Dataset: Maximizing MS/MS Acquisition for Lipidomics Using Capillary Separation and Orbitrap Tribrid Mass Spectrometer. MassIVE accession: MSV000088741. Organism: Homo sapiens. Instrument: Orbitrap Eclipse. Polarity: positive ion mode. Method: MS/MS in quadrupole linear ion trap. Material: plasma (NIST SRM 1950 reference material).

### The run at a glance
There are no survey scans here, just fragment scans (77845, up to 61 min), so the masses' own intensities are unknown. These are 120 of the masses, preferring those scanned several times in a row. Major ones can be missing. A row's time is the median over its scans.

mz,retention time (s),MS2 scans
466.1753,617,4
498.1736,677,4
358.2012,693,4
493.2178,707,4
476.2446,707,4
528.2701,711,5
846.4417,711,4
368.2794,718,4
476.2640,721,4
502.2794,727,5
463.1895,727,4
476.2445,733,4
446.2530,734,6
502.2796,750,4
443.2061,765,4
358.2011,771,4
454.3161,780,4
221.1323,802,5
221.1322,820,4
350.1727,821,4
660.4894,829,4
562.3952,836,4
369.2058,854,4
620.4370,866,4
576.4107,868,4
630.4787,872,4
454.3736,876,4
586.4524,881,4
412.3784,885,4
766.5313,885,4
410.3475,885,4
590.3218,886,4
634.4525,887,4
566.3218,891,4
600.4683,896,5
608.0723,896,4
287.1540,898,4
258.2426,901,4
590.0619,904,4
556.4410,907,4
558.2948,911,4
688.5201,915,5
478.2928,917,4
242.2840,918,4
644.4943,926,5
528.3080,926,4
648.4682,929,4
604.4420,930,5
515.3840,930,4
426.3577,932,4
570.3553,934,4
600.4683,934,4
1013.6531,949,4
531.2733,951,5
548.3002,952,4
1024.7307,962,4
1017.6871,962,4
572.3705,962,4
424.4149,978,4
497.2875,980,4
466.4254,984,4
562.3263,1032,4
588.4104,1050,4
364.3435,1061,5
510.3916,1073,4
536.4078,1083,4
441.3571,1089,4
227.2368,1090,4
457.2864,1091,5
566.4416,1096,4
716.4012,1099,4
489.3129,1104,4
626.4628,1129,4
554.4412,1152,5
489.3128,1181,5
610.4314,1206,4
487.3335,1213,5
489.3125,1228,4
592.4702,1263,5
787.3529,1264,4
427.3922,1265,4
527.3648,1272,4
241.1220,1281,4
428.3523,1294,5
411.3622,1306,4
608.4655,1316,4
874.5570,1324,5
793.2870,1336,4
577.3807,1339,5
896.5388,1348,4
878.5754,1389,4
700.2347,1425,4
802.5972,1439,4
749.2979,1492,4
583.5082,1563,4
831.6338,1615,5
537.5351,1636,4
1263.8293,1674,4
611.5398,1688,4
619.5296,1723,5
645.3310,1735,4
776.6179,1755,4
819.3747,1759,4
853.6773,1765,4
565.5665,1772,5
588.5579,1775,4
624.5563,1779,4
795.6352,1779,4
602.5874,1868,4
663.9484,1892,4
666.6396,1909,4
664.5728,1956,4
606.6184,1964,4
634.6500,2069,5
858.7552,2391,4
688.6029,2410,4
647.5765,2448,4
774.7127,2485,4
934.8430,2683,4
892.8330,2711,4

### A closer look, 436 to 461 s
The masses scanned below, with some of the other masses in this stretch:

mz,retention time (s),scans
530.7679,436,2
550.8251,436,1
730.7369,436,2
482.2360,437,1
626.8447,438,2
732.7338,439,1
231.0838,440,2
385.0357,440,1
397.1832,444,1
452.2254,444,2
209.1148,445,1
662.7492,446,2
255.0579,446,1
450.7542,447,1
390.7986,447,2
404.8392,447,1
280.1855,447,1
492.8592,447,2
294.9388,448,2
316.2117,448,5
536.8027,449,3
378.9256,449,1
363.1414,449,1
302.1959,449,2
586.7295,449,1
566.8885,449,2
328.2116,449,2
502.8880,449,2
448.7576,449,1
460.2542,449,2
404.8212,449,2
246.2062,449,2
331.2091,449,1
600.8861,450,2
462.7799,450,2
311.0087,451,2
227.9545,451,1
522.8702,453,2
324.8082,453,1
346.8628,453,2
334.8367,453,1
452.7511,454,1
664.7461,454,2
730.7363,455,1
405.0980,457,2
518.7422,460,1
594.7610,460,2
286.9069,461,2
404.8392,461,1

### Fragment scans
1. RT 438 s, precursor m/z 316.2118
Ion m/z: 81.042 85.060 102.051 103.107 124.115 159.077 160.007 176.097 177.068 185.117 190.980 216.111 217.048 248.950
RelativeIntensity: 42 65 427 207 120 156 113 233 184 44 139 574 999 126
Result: Composition C16H30NO5+; not identified further. A better scan would help confirm this. Much of the strong signal is not assigned to this ion.

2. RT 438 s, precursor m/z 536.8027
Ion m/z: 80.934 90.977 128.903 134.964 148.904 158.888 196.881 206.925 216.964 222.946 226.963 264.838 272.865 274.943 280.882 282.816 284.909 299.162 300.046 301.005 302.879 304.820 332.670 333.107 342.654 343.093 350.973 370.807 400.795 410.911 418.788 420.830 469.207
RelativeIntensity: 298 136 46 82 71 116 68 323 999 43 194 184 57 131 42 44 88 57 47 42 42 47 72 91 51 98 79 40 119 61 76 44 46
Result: Reads as inorganic or metal-containing ion.

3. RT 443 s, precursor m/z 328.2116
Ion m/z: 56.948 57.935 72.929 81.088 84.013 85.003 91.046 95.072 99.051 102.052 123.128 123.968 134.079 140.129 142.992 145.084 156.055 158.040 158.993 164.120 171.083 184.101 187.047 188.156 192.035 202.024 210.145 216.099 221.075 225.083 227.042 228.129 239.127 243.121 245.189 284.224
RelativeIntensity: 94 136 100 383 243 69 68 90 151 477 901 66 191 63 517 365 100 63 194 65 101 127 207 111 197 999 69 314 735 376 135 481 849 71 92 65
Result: Best ion formula, uncertain: C17H30NO5+. Much of the strong signal is not assigned to this ion.

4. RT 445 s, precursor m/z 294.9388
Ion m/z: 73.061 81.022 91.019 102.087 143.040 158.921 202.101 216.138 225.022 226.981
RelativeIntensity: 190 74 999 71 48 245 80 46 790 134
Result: Reads as salt cluster ion. A better scan would help confirm this.

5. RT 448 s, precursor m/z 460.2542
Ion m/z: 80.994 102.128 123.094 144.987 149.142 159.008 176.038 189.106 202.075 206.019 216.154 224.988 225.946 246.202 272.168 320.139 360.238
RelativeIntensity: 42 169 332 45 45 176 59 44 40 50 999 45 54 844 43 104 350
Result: Best ion formula, uncertain: C22H38NO9+. A better scan would help confirm this. Much of the strong signal is not assigned to this ion.

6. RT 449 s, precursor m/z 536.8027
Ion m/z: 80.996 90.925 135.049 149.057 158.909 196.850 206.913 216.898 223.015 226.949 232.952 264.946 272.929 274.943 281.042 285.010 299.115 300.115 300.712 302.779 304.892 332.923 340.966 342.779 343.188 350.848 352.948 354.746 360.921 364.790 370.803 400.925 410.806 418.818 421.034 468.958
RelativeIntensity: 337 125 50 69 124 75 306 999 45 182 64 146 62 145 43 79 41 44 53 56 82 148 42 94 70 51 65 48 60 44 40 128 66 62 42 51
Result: Reads as inorganic or metal-containing ion.

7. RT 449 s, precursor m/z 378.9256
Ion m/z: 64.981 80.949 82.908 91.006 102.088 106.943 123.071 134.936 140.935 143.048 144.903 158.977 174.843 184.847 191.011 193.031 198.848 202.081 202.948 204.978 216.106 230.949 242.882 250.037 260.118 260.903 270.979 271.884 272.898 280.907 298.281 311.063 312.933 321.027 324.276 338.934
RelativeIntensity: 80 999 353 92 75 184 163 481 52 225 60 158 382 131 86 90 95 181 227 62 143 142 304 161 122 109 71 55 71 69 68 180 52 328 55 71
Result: Reads as inorganic or metal-containing ion.

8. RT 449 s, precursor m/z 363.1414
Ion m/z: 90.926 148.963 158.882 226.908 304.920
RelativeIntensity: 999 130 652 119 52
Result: Best ion formula, uncertain: C17H24NaO7+. Another ion of the same compound would help confirm this. Much of the strong signal is not assigned to this ion.

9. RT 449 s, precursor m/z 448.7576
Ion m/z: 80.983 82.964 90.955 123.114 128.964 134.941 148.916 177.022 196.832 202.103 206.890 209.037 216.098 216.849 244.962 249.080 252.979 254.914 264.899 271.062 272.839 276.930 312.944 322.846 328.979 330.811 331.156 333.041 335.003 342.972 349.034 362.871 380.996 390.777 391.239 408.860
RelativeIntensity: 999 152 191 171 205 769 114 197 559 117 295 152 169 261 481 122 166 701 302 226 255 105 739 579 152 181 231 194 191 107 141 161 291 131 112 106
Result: Reads as inorganic or metal-containing ion.

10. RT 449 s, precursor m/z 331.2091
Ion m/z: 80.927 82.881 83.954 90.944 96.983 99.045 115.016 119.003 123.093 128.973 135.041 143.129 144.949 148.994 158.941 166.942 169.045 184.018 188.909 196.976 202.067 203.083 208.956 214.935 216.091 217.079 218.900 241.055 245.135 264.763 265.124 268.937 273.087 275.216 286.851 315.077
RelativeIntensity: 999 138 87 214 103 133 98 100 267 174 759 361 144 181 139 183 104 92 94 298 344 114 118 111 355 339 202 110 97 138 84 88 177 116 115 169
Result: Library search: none. No confident formula.

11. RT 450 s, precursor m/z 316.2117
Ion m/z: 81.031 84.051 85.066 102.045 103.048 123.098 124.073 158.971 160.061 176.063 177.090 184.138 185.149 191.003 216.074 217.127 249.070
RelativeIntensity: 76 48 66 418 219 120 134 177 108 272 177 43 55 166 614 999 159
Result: Composition C16H30NO5+; not identified further. A better scan would help confirm this. Much of the strong signal is not assigned to this ion.

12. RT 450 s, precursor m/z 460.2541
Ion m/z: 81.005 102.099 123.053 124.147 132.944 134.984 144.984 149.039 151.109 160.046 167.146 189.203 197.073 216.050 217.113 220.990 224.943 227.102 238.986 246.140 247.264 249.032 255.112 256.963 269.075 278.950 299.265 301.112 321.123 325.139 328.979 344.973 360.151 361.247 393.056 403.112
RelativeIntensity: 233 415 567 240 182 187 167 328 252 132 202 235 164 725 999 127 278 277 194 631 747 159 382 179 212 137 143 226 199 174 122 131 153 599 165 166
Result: Best ion formula, uncertain: C22H38NO9+. A better scan would help confirm this. Much of the strong signal is not assigned to this ion.

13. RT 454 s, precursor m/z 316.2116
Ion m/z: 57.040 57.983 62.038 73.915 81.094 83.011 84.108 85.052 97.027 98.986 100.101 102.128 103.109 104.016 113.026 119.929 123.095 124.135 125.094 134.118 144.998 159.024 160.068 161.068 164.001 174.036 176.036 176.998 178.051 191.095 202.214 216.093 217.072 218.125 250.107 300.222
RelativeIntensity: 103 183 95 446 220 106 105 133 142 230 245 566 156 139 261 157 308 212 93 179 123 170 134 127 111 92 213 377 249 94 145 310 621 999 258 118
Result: Best ion formula, uncertain: C16H30NO5+. A better scan would help confirm this. Much of the strong signal is not assigned to this ion.

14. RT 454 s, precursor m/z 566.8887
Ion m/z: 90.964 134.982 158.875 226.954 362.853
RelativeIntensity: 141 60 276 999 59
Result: Reads as salt cluster ion.

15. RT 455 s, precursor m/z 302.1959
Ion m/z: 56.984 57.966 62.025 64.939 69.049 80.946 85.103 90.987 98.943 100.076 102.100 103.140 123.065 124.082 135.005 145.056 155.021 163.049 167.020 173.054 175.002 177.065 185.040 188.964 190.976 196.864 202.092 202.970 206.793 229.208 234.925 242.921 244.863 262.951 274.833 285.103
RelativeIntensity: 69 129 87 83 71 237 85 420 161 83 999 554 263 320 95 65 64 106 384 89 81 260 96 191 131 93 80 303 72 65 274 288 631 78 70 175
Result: Best ion formula, uncertain: C15H28NO5+. A better scan would help confirm this. Much of the strong signal is not assigned to this ion.

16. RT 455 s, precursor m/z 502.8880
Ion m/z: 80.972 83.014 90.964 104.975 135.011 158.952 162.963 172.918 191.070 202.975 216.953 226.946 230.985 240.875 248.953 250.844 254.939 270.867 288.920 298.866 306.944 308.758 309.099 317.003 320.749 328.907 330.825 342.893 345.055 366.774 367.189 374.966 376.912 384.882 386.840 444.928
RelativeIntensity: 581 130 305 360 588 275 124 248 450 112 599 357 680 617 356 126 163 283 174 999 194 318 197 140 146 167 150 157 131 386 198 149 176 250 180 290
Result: Reads as inorganic or metal-containing ion.

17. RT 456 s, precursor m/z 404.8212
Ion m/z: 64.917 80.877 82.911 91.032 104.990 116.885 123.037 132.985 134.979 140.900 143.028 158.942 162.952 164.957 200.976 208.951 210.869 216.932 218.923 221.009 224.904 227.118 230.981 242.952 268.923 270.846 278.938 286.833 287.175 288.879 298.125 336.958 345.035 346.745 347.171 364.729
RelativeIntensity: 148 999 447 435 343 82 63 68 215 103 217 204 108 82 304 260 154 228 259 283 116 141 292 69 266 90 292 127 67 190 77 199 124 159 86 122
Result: Reads as inorganic or metal-containing ion.

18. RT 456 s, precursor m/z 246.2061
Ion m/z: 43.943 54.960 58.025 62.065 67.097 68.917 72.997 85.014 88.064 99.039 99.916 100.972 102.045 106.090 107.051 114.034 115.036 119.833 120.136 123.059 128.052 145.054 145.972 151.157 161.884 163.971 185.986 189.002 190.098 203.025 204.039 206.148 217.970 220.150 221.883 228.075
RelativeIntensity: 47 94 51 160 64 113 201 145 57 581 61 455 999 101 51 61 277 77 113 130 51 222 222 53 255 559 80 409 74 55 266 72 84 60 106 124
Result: Best ion formula, uncertain: C13H28NO3+. Much of the strong signal is not assigned to this ion.

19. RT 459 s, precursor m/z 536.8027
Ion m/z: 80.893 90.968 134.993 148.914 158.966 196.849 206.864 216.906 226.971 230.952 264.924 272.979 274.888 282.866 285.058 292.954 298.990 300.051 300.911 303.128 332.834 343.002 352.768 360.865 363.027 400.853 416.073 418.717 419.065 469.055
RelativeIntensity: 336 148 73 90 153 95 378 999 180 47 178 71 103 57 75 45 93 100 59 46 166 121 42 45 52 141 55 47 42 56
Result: Reads as inorganic or metal-containing ion.

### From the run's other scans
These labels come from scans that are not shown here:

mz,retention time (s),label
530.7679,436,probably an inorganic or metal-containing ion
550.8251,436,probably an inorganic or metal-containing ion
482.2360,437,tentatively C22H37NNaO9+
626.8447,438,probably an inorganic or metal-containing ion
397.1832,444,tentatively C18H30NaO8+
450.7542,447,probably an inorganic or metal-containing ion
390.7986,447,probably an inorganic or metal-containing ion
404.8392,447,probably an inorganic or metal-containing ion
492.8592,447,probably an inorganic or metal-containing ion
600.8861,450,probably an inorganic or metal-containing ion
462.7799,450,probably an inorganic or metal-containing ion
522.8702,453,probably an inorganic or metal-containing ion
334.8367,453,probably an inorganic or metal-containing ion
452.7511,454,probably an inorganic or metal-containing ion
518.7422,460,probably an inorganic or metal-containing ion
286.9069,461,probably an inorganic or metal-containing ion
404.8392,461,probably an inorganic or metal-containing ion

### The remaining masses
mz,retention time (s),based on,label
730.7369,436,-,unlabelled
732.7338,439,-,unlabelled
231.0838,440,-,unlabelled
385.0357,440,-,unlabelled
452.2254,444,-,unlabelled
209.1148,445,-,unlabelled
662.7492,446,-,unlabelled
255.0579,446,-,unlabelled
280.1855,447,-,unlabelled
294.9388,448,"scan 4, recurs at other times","probably a salt cluster ion (perhaps background, or a peak's tail)"
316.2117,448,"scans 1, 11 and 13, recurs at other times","probably C16H30NO5+ (the spectrum may be mixed) (perhaps background, or a peak's tail)"
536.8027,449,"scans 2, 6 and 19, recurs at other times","probably an inorganic or metal-containing ion (perhaps background, or a peak's tail)"
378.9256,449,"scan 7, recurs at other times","probably an inorganic or metal-containing ion (perhaps background, or a peak's tail)"
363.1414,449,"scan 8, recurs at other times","tentatively C17H24NaO7+ (the spectrum may be mixed) (perhaps background, or a peak's tail)"
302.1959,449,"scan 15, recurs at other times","tentatively C15H28NO5+ (the spectrum may be mixed) (perhaps background, or a peak's tail)"
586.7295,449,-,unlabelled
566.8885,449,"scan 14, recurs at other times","probably a salt cluster ion (perhaps background, or a peak's tail)"
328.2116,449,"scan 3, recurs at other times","tentatively C17H30NO5+ (the spectrum may be mixed) (perhaps background, or a peak's tail)"
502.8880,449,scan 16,probably an inorganic or metal-containing ion
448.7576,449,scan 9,probably an inorganic or metal-containing ion
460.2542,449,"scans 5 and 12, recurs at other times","tentatively C22H38NO9+ (the spectrum may be mixed) (perhaps background, or a peak's tail)"
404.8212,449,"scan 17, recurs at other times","probably an inorganic or metal-containing ion (perhaps background, or a peak's tail)"
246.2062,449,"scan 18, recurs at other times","tentatively C13H28NO3+ (the spectrum may be mixed) (perhaps background, or a peak's tail)"
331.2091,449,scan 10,unlabelled
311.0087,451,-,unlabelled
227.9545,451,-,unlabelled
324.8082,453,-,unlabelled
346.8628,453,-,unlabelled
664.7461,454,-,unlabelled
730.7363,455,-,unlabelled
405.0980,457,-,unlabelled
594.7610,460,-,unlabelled